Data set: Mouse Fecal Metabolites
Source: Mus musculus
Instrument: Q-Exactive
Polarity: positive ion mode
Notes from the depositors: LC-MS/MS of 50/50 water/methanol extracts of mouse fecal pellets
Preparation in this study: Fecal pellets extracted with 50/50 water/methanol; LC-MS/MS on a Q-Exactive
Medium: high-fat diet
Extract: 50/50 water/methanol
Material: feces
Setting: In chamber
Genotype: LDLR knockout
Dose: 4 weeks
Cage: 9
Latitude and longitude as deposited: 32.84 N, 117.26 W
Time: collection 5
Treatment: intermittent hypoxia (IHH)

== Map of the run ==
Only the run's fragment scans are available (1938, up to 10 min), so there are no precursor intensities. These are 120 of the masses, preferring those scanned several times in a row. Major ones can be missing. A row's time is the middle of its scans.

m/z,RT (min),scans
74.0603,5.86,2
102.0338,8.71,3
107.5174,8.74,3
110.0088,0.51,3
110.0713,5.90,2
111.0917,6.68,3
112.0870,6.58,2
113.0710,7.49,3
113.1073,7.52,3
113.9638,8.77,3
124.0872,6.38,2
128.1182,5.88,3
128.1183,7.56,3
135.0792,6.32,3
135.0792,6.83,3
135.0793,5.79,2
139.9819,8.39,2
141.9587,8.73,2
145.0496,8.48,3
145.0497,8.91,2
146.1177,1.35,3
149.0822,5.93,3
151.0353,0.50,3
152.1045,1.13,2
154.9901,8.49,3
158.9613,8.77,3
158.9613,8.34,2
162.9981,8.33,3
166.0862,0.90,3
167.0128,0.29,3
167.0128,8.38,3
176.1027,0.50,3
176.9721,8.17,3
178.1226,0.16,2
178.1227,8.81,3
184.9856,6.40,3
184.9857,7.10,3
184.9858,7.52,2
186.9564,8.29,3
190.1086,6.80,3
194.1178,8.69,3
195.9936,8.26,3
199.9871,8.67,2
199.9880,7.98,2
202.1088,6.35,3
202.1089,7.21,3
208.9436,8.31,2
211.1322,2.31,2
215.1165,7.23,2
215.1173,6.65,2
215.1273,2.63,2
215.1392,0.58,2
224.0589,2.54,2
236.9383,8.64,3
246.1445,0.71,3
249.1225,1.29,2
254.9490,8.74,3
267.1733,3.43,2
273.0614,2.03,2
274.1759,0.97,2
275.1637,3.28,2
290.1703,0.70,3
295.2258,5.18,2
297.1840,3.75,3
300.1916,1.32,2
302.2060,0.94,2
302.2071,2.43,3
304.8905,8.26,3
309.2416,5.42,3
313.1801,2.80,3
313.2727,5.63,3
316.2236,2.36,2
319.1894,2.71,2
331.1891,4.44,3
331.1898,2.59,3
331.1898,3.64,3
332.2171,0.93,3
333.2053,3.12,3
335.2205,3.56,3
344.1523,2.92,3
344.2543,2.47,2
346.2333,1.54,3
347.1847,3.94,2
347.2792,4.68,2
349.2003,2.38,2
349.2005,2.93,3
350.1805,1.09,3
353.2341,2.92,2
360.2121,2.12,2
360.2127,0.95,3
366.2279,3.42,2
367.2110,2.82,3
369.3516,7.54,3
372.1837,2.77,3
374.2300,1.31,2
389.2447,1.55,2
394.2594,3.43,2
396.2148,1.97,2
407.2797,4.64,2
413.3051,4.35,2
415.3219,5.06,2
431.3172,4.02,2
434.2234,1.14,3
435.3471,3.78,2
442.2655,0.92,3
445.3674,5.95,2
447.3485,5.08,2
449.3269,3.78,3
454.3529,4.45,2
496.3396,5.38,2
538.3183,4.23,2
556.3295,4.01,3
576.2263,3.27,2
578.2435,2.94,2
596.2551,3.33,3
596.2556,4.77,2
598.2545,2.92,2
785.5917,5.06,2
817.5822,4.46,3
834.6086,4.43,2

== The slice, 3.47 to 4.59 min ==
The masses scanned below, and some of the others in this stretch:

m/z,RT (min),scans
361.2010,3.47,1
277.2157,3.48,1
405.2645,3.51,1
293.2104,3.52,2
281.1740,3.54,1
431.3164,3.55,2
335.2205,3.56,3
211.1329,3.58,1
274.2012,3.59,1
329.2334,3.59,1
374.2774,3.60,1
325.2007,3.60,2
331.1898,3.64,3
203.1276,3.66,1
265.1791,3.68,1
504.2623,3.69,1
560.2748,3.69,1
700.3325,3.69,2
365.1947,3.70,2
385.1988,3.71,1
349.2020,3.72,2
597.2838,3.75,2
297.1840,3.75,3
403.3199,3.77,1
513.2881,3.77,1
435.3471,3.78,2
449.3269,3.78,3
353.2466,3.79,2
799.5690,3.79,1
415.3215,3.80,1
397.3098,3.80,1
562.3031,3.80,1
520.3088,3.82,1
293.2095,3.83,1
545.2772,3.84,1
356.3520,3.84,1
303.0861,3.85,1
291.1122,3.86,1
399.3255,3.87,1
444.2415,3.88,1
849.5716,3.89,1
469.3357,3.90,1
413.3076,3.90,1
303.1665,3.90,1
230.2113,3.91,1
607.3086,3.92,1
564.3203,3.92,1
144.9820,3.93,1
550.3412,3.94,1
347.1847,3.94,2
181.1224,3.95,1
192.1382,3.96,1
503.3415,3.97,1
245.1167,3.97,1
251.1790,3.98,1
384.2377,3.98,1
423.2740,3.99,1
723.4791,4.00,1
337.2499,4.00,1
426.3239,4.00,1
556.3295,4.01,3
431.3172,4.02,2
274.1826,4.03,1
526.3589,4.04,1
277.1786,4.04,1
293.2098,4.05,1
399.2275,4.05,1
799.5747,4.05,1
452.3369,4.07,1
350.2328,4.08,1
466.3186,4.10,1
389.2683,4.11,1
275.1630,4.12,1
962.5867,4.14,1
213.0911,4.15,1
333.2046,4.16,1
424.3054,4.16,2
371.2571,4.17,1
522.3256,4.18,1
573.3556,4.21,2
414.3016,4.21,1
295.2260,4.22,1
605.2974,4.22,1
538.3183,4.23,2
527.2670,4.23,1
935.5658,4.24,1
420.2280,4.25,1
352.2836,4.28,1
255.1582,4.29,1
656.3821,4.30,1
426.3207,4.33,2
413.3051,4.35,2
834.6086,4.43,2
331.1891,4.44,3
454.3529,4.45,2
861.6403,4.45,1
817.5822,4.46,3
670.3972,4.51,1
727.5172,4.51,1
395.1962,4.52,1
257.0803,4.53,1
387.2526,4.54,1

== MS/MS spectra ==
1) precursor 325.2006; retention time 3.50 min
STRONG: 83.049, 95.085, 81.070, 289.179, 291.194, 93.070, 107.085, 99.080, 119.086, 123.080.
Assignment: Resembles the [M+H-H2O]+ spectrum of FA 18:2;O3 (m/z 311.2217); the precursor differs by +O -H2. That gives C18H29O5+. The link is tentative.
Fragment ions: m/z 81.070 C6H9+ | m/z 83.049 C5H7O+ | m/z 93.070 C7H9+ | m/z 95.085 C7H11+ | m/z 107.085 C8H11+ | m/z 119.086 C9H11+ | m/z 123.080 C8H11O+ | m/z 289.179 C18H25O3+ (2 H2O lost)

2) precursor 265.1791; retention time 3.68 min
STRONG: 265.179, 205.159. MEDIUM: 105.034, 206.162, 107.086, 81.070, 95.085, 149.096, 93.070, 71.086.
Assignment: The ion is C16H25O3+.
Fragment ions: m/z 71.086 C5H11+ | m/z 81.070 C6H9+ | m/z 93.070 C7H9+ | m/z 95.085 C7H11+ | m/z 105.034 C7H5O+ | m/z 107.086 C8H11+ | m/z 149.096 C10H13O+ | m/z 205.159 C14H21O+ (C2H4O2 lost) | m/z 265.179 C16H25O3+ (precursor)

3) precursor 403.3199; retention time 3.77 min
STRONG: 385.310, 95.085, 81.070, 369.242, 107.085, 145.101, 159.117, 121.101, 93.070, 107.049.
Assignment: The ion is C26H43O3+. Likely class: Steroids and steroid derivatives.
Fragment ions: m/z 81.070 C6H9+ | m/z 93.070 C7H9+ | m/z 95.085 C7H11+ | m/z 107.049 C7H7O+ | m/z 107.085 C8H11+ | m/z 145.101 C11H13+ | m/z 159.117 C12H15+ | m/z 385.310 C26H41O2+ (H2O lost)

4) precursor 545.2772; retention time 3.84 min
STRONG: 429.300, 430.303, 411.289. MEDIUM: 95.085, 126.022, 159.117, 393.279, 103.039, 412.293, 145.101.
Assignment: Tentative composition C27H45O9S+.

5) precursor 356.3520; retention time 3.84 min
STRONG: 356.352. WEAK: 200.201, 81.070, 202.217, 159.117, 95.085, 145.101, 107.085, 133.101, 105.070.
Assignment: Tentative composition C22H46NO2+. This scan alone may not settle the call.
Fragment ions: m/z 81.070 C6H9+ | m/z 95.085 C7H11+ | m/z 105.070 C8H9+ | m/z 107.085 C8H11+ | m/z 200.201 C12H26NO+ | m/z 202.217 C12H28NO+ | m/z 356.352 C22H46NO2+ (precursor)

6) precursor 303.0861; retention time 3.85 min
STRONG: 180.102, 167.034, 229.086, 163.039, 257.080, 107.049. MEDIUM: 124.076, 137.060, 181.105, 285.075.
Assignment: The ion is C16H15O6+. Likely class: Flavonoids.
Fragment ions: m/z 107.049 C7H7O+ | m/z 137.060 C8H9O2+ | m/z 163.039 C9H7O3+ | m/z 167.034 C8H7O4+ | m/z 229.086 C14H13O3+ (C2H2O3 lost) | m/z 257.080 C15H13O4+ (CH2O2 lost) | m/z 285.075 C16H13O5+ (H2O lost)

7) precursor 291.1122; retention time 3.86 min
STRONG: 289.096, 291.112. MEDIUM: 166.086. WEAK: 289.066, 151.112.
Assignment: Candidate ion formulas, none certain: C18H15N2O2+, score 0.37.

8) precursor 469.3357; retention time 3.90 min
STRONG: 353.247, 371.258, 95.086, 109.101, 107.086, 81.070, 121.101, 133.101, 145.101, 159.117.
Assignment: Low-mass fragments fit 159.117 C12H15+, 145.101 C11H13+, 109.101 C8H13+, 107.086 C8H11+, 95.086 C7H11+, 81.070 C6H9+. Candidate ion formulas, none certain: C24H45N4O5+, score 0.11.

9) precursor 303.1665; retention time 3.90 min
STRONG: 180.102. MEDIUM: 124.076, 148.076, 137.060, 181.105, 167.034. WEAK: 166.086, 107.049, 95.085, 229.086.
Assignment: Candidate ion formulas, none certain: C12H23N4O5+, score 0.12.

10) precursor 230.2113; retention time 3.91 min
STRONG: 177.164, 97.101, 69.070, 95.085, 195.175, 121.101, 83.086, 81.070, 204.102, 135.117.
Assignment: Ion C13H28NO2+, likely [M+H]+ of C13H27NO2; structure open. Likely class: Fatty Acyls.
Fragment ions: m/z 69.070 C5H9+ | m/z 81.070 C6H9+ | m/z 83.086 C6H11+ | m/z 95.085 C7H11+ | m/z 97.101 C7H13+ | m/z 135.117 C10H15+ | m/z 177.164 C13H21+ (2 H2O + NH3 lost) | m/z 195.175 C13H23O+ (H2O + NH3 lost)
Structure candidates for C13H27NO2 [M+H]+, most likely first: NC(=O)CCCCCCCCCCCCO (in silico) (0.07) | 13-amino-tridecanoic acid, NCCCCCCCCCCCCC(=O)O (0.05) | 12-aminotridecanoic acid, CC(N)CCCCCCCCCCC(=O)O (0.05) | not listed (0.83)

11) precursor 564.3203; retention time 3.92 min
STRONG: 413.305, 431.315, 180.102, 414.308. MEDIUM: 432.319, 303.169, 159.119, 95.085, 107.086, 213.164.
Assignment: The ion is C27H50NO9S+.

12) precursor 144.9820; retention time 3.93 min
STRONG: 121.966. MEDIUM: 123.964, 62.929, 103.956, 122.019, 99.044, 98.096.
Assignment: Likely inorganic or metal-containing ion.

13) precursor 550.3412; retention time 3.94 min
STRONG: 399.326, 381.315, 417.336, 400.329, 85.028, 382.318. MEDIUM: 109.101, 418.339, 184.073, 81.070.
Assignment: The ion is C27H52NO8S+.
Fragment ions: m/z 81.070 C6H9+ | m/z 85.028 C4H5O2+ | m/z 109.101 C8H13+

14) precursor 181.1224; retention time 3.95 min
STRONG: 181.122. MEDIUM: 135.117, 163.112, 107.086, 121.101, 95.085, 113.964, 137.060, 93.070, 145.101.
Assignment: C11H16O2, [M+H]+: Dihydroactinidiolide or an isomer (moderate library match). CC1(C)CCCC2(C)OC(=O)C=C12. Compound class: Organoheterocyclic compounds / Benzofurans.
Fragment ions: m/z 93.070 C7H9+ (C4H8O2 lost) | m/z 95.085 C7H11+ (C4H6O2 lost) | m/z 107.086 C8H11+ (C3H6O2 lost) | m/z 135.117 C10H15+ (CH2O2 lost) | m/z 145.101 C11H13+ (2 H2O lost) | m/z 163.112 C11H15O+ (H2O lost) | m/z 181.122 C11H17O2+ (precursor)

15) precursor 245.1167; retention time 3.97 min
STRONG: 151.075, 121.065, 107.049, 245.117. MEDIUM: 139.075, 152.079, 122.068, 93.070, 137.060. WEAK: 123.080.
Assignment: [M+H]+ of C15H16O3; probably Batatasin IV, COc1cc(O)cc(CCc2ccccc2O)c1 or a near isomer. Likely class: Stilbenes.
Fragment ions: m/z 93.070 C7H9+ | m/z 107.049 C7H7O+ | m/z 121.065 C8H9O+ | m/z 123.080 C8H11O+ | m/z 137.060 C8H9O2+ | m/z 139.075 C8H11O2+ | m/z 151.075 C9H11O2+ (C6H6O lost) | m/z 245.117 C15H17O3+ (precursor)
Structure candidates for C15H16O3 [M+H]+, most likely first: Batatasin IV, COc1cc(O)cc(CCc2ccccc2O)c1 (0.42) | COc1cc(O)cc(CCc2ccc(O)cc2)c1 (0.23) | batatasin III, COc1cc(O)cc(CCc2cccc(O)c2)c1 (0.09) | not listed (0.26)

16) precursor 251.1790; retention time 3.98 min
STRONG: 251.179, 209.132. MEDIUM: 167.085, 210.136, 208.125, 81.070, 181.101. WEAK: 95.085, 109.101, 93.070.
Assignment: The ion is C19H23+.
Fragment ions: m/z 81.070 C6H9+ | m/z 93.070 C7H9+ | m/z 95.085 C7H11+ | m/z 109.101 C8H13+ | m/z 167.085 C13H11+ (C6H12 lost) | m/z 181.101 C14H13+ (C5H10 lost) | m/z 208.125 C16H16+• | m/z 209.132 C16H17+ (C3H6 lost) | m/z 251.179 C19H23+ (precursor)

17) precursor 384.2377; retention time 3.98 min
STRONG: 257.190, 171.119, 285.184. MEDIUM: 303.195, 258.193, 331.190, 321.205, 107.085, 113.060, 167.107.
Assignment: Ion C20H34NO6+, likely [M+NH4]+ of C20H30O6; structure open.
Fragment ions: m/z 107.085 C8H11+ | m/z 113.060 C6H9O2+ | m/z 167.107 C10H15O2+ | m/z 257.190 C18H25O+ | m/z 285.184 C19H25O2+ | m/z 303.195 C19H27O3+ | m/z 321.205 C19H29O4+ (CH5NO2 lost) | m/z 331.190 C20H27O4+ (2 H2O + NH3 lost)

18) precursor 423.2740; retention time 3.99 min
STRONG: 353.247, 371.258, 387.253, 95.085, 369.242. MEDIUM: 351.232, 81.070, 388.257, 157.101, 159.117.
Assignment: Tentative composition C24H39O6+.
Fragment ions: m/z 81.070 C6H9+ | m/z 95.085 C7H11+ | m/z 157.101 C12H13+ | m/z 159.117 C12H15+ | m/z 351.232 C24H31O2+ | m/z 369.242 C24H33O3+ (3 H2O lost) | m/z 387.253 C24H35O4+ (2 H2O lost)
Structure candidates for C24H38O6 [M+H]+, most likely first: CC(CCC(=O)O)C1CCC2C3C(=O)C(O)C4CC(O)CCC4(C)C3CC(O)C12C (0.08) | CC(CCC(=O)O)C1CCC2C3C(O)CC4CC(O)CCC4(C)C3C(=O)C(O)C12C (0.07) | not listed (0.85)

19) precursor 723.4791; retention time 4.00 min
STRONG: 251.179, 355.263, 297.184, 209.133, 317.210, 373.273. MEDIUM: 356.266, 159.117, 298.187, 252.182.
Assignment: Low-mass fragments fit 159.117 C12H15+.

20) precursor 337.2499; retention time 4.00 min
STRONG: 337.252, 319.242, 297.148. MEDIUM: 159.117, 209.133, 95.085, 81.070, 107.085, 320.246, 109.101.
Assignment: Tentative composition C24H33O+. This scan alone may not settle the call.
Fragment ions: m/z 81.070 C6H9+ | m/z 95.085 C7H11+ | m/z 107.085 C8H11+ | m/z 109.101 C8H13+ | m/z 159.117 C12H15+ | m/z 209.133 C16H17+ | m/z 319.242 C24H31+ (H2O lost) | m/z 337.252 C24H33O+ (precursor)

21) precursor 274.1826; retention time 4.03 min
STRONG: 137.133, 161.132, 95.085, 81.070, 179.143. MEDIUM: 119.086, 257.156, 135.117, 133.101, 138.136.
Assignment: Tentative composition C14H28NO2S+.
Fragment ions: m/z 81.070 C6H9+ | m/z 95.085 C7H11+ | m/z 119.086 C9H11+ | m/z 135.117 C10H15+ | m/z 137.133 C10H17+ | m/z 161.132 C12H17+ | m/z 179.143 C12H19O+ | m/z 257.156 C14H25O2S+ (NH3 lost)

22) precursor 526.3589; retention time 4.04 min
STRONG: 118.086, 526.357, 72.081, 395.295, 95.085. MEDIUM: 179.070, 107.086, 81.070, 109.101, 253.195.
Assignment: Tentative composition C29H52NO5S+.
Fragment ions: m/z 72.081 C4H10N+ | m/z 81.070 C6H9+ | m/z 95.085 C7H11+ | m/z 107.086 C8H11+ | m/z 109.101 C8H13+ | m/z 118.086 C5H12NO2+ | m/z 179.070 C10H11O3+ | m/z 253.195 C19H25+ | m/z 526.357 C29H52NO5S+ (precursor)

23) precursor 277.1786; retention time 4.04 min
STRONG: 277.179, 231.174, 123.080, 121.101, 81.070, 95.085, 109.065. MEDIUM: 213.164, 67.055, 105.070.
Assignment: [M+H]+ of C17H24O3; best candidate, uncertain: 13-Keto-8(14)-Podocarpen-18-oic acid, CC1(C(=O)O)CCCC2(C)C3CCC(=O)C=C3CCC12.
Fragment ions: m/z 67.055 C5H7+ | m/z 81.070 C6H9+ | m/z 95.085 C7H11+ | m/z 105.070 C8H9+ | m/z 109.065 C7H9O+ | m/z 123.080 C8H11O+ | m/z 213.164 C16H21+ (CH2O2 + H2O lost) | m/z 231.174 C16H23O+ (CH2O2 lost) | m/z 277.179 C17H25O3+ (precursor)
Structure candidates for C17H24O3 [M+H]+, most likely first: 13-Keto-8(14)-Podocarpen-18-oic acid, CC1(C(=O)O)CCCC2(C)C3CCC(=O)C=C3CCC12 (0.61) | not listed (0.39)

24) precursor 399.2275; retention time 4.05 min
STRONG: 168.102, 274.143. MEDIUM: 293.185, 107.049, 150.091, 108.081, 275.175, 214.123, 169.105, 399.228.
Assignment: Ion C23H31N2O4+, likely [M+H]+ of C23H30N2O4; structure open.
Fragment ions: m/z 107.049 C7H7O+ | m/z 108.081 C7H10N+ | m/z 150.091 C9H12NO+ | m/z 168.102 C9H14NO2+ | m/z 214.123 C14H16NO+ | m/z 274.143 C16H20NO3+ | m/z 275.175 C16H23N2O2+ | m/z 293.185 C16H25N2O3+ | m/z 399.228 C23H31N2O4+ (precursor)

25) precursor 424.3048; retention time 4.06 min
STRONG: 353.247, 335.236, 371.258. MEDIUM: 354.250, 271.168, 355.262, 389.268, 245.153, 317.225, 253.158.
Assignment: [M+NH4]+ of C24H38O5; best candidate, uncertain: 7-Ketodeoxycholic acid, CC(CCC(=O)O)C1CCC2C3C(=O)CC4CC(O)CCC4(C)C3CC(O)C12C.
Fragment ions: m/z 335.236 C24H31O+ | m/z 353.247 C24H33O2+ | m/z 371.258 C24H35O3+ (2 H2O + NH3 lost) | m/z 389.268 C24H37O4+ (H2O + NH3 lost)
Structure candidates for C24H38O5 [M+NH4]+, most likely first: 7-Ketodeoxycholic acid, CC(CCC(=O)O)C1CCC2C3C(=O)CC4CC(O)CCC4(C)C3CC(O)C12C (0.66) | not listed (0.34)

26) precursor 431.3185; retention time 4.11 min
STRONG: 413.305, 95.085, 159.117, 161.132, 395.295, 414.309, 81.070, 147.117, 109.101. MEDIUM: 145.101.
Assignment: The ion is C27H43O4+. Likely class: Steroids and steroid derivatives.
Fragment ions: m/z 81.070 C6H9+ | m/z 95.085 C7H11+ | m/z 109.101 C8H13+ | m/z 145.101 C11H13+ | m/z 159.117 C12H15+ | m/z 161.132 C12H17+ | m/z 395.295 C27H39O2+ (2 H2O lost) | m/z 413.305 C27H41O3+ (H2O lost)

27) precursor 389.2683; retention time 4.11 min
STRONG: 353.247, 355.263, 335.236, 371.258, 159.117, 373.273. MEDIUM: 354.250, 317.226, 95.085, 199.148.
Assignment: Appears at about the same time as scan 25, and the two masses fit one molecule, C24H38O5, as [M+NH4]+ there and [M+H-H2O]+ here. So this ion is probably C24H37O4+.
Fragment ions: m/z 95.085 C7H11+ | m/z 159.117 C12H15+ | m/z 199.148 C15H19+ | m/z 317.226 C24H29+ | m/z 335.236 C24H31O+ (3 H2O lost) | m/z 353.247 C24H33O2+ (2 H2O lost) | m/z 371.258 C24H35O3+ (H2O lost)

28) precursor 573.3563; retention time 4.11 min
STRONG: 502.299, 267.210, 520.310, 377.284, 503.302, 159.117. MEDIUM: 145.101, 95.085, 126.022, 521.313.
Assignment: Ion C29H53N2O7S+, likely [M+NH4]+ of C29H49NO7S; structure open. Likely class: Steroids and steroid derivatives.
Fragment ions: m/z 95.085 C7H11+ | m/z 126.022 C2H8NO3S+ | m/z 145.101 C11H13+ | m/z 159.117 C12H15+ | m/z 267.210 C20H27+ | m/z 502.299 C29H44NO4S+ | m/z 520.310 C29H46NO5S+ (2 H2O + NH3 lost)

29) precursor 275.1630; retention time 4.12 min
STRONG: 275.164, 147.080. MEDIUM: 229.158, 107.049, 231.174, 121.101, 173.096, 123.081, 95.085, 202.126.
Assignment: Losses from the precursor: CO2 to 231.174, CH2O2 to 229.158. Low-mass fragments fit 95.085 C7H11+.

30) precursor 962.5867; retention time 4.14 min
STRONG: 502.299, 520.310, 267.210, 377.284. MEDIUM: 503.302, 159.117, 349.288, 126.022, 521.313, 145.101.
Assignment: Low-mass fragments fit 159.117 C12H15+, 145.101 C11H13+.

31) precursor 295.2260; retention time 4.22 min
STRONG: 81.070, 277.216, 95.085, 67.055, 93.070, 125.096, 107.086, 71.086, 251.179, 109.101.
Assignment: The ion is C18H31O3+.
Fragment ions: m/z 67.055 C5H7+ | m/z 71.086 C5H11+ | m/z 81.070 C6H9+ | m/z 93.070 C7H9+ | m/z 95.085 C7H11+ | m/z 107.086 C8H11+ | m/z 109.101 C8H13+ | m/z 125.096 C8H13O+ | m/z 277.216 C18H29O2+ (H2O lost)

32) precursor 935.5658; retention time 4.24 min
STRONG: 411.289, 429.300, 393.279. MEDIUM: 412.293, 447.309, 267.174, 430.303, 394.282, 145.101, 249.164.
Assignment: Low-mass fragments fit 145.101 C11H13+.

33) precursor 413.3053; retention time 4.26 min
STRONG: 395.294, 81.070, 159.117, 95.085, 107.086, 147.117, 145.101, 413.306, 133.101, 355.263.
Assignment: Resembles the [M+H-H2O]+ spectrum of 9-acetyl-17-hydroxy-10,14-dimethyl-20-oxahexacyclo[11.9.0.0<2,10>.0<4,9>.0<14, 19>.0<19,21>]docosane (CC(=O)C12CCCCC1CC1C3CC4OC45CC(O)CCC5(C)C3CCC12C, m/z 369.2788); the precursor differs by +C2H4O. Ion formula C27H41O3+. The link is tentative.
Fragment ions: m/z 81.070 C6H9+ | m/z 95.085 C7H11+ | m/z 107.086 C8H11+ | m/z 145.101 C11H13+ | m/z 159.117 C12H15+ | m/z 395.294 C27H39O2+ (H2O lost) | m/z 413.306 C27H41O3+ (precursor)

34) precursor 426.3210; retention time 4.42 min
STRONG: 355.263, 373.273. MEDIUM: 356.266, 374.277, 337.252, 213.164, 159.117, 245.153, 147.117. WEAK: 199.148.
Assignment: C24H40O5, seen as [M+NH4]+. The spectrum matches cholic acid, CC(CCC(=O)O)C1CCC2C3C(O)CC4CC(O)CCC4(C)C3CC(O)C12C (MSI level 2). Belongs to Steroids and steroid derivatives.
Fragment ions: m/z 159.117 C12H15+ | m/z 199.148 C15H19+ | m/z 213.164 C16H21+ | m/z 337.252 C24H33O+ | m/z 355.263 C24H35O2+ | m/z 373.273 C24H37O3+ (2 H2O + NH3 lost)

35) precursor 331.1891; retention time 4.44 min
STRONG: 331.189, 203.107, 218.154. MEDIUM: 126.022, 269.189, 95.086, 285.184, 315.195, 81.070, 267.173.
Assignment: The ion is C20H27O4+.
Fragment ions: m/z 81.070 C6H9+ | m/z 95.086 C7H11+ | m/z 203.107 C13H15O2+ | m/z 267.173 C19H23O+ (CH2O2 + H2O lost) | m/z 269.189 C19H25O+ (CH2O3 lost) | m/z 285.184 C19H25O2+ (CH2O2 lost) | m/z 331.189 C20H27O4+ (precursor)

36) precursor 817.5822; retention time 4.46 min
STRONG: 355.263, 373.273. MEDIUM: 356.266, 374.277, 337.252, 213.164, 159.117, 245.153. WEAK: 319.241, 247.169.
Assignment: The ion is C48H81O10+. Likely class: Steroids and steroid derivatives.
Fragment ions: m/z 159.117 C12H15+ | m/z 213.164 C16H21+ | m/z 245.153 C16H21O2+ | m/z 247.169 C16H23O2+ | m/z 319.241 C24H31+ | m/z 337.252 C24H33O+ | m/z 355.263 C24H35O2+ | m/z 373.273 C24H37O3+

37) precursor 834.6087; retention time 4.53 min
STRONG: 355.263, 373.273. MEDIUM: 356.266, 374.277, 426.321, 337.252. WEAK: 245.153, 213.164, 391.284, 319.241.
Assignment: Tentative composition C48H84NO10+.
Fragment ions: m/z 213.164 C16H21+ | m/z 245.153 C16H21O2+ | m/z 319.241 C24H31+ | m/z 337.252 C24H33O+ | m/z 355.263 C24H35O2+ | m/z 373.273 C24H37O3+ | m/z 391.284 C24H39O4+ | m/z 426.321 C24H44NO5+

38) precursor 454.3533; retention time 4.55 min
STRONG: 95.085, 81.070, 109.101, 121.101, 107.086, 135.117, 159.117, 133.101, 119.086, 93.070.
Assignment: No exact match. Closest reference: a known compound, CCC1C(O)C2C(CC(O)C3(C)C(C(C)CC(C)C(=O)O)CCC23)C2(C)CCC(O)CC12 ([M+NH4]+ 468.3684), shifted by -14.0157 (-CH2). Ion C26H48NO5+, neutral C26H44O5. Treat the relationship as a lead only.
Fragment ions: m/z 81.070 C6H9+ | m/z 93.070 C7H9+ | m/z 95.085 C7H11+ | m/z 107.086 C8H11+ | m/z 109.101 C8H13+ | m/z 119.086 C9H11+ | m/z 135.117 C10H15+ | m/z 159.117 C12H15+

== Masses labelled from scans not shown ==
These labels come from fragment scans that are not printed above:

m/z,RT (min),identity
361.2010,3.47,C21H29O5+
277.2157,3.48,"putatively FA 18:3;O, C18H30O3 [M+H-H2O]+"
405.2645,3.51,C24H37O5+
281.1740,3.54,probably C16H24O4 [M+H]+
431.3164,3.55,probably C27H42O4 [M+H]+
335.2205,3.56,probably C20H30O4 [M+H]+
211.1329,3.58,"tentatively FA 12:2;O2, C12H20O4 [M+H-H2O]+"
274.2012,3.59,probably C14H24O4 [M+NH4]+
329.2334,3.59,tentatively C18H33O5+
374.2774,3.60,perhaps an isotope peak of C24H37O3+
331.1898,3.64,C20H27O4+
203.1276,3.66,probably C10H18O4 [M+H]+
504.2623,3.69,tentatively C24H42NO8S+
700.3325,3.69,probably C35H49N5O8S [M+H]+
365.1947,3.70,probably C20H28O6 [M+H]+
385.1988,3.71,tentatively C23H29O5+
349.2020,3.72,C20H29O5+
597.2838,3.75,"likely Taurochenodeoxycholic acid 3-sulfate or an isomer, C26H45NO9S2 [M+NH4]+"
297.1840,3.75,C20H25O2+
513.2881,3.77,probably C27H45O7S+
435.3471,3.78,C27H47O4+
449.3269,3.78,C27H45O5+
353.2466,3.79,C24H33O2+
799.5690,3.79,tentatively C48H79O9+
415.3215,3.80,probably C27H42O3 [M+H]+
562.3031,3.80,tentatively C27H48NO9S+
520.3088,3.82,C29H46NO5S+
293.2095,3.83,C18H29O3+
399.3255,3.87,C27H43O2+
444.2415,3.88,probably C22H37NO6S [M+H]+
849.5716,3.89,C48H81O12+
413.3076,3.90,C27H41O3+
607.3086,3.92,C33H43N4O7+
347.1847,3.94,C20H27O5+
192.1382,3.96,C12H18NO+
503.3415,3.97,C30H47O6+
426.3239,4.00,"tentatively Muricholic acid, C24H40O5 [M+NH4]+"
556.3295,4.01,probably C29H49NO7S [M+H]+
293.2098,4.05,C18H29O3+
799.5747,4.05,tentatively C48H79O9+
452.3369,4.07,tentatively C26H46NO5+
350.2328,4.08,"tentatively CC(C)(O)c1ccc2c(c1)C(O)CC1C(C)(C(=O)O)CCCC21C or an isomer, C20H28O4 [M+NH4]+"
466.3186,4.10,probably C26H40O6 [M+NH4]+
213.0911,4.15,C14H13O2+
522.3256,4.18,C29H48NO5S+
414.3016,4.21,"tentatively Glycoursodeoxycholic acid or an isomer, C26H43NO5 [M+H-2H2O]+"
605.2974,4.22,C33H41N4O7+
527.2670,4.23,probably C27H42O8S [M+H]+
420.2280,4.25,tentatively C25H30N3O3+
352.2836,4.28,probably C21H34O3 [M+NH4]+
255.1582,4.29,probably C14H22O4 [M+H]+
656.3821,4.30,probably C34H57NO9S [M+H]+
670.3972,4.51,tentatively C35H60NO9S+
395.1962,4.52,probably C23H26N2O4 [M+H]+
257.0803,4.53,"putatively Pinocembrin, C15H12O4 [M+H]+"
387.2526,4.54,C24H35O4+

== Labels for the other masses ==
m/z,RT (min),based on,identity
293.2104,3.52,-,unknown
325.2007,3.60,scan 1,C18H29O5+
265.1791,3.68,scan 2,C16H25O3+
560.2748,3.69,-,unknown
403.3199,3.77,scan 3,C26H43O3+
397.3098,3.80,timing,probably [M+H-H2O]+ of the molecule that gives 415.3215 (C27H42O3)
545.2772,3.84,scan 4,tentatively C27H45O9S+
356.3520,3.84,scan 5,tentatively C22H46NO2+
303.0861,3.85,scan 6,C16H15O6+
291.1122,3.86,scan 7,unknown
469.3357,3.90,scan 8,unknown
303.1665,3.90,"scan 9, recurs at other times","unknown (perhaps background, or a peak's tail)"
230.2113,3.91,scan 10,probably C13H27NO2 [M+H]+
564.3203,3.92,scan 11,probably C27H50NO9S+
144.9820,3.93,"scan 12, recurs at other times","probably an inorganic or metal-containing ion (perhaps background, or a peak's tail)"
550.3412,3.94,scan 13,C27H52NO8S+
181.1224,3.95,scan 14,"tentatively Dihydroactinidiolide or an isomer, C11H16O2 [M+H]+"
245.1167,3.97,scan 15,"likely Batatasin IV or an isomer, C15H16O3 [M+H]+"
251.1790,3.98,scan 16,C19H23+
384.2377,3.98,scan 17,probably C20H30O6 [M+NH4]+
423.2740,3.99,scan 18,tentatively C24H39O6+
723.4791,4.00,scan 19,unknown
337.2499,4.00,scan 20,tentatively C24H33O+
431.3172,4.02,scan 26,C27H43O4+
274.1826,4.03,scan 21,tentatively C14H28NO2S+
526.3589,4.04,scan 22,tentatively C29H52NO5S+
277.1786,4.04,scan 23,"tentatively 13-Keto-8(14)-Podocarpen-18-oic acid, C17H24O3 [M+H]+"
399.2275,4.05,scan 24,probably C23H30N2O4 [M+H]+
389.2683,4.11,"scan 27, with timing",probably [M+H-H2O]+ of the molecule that gives 424.3054 (tentatively 7-Ketodeoxycholic acid)
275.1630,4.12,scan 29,unknown
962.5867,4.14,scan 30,unknown
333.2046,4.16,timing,probably [M+H]+ of the molecule that gives 350.2328 (C20H28O4)
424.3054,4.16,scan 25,"tentatively 7-Ketodeoxycholic acid, C24H38O5 [M+NH4]+"
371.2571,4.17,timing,probably [M+H-2H2O]+ of the molecule that gives 424.3054 (tentatively 7-Ketodeoxycholic acid)
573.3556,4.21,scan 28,probably C29H49NO7S [M+NH4]+
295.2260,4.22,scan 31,C18H31O3+
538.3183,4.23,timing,probably [M+H-H2O]+ of the molecule that gives 573.3556 (C29H49NO7S)
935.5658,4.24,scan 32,unknown
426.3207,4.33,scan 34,"putatively cholic acid, C24H40O5 [M+NH4]+"
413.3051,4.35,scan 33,C27H41O3+
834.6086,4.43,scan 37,tentatively C48H84NO10+
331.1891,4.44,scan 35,C20H27O4+
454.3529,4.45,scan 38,probably C26H44O5 [M+NH4]+
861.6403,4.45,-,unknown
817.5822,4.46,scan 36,C48H81O10+
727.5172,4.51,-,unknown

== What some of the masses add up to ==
- At 3.80 min, 2 masses probably come from one molecule, C27H42O3: 415.3215 [M+H]+ and 397.3098 [M+H-H2O]+.
- At 4.08 min, 2 masses probably come from one molecule, tentatively CC(C)(O)c1ccc2c(c1)C(O)CC1C(C)(C(=O)O)CCCC21C or an isomer (C20H28O4): 350.2328 [M+NH4]+ and 333.2046 [M+H]+.
- At 4.16 min, 3 masses probably come from one molecule, tentatively 7-Ketodeoxycholic acid (C24H38O5): 424.3054 [M+NH4]+, 389.2683 [M+H-H2O]+ and 371.2571 [M+H-2H2O]+.
- At 4.21 min, 2 masses probably come from one molecule, C29H49NO7S: 573.3556 [M+NH4]+ and 538.3183 [M+H-H2O]+.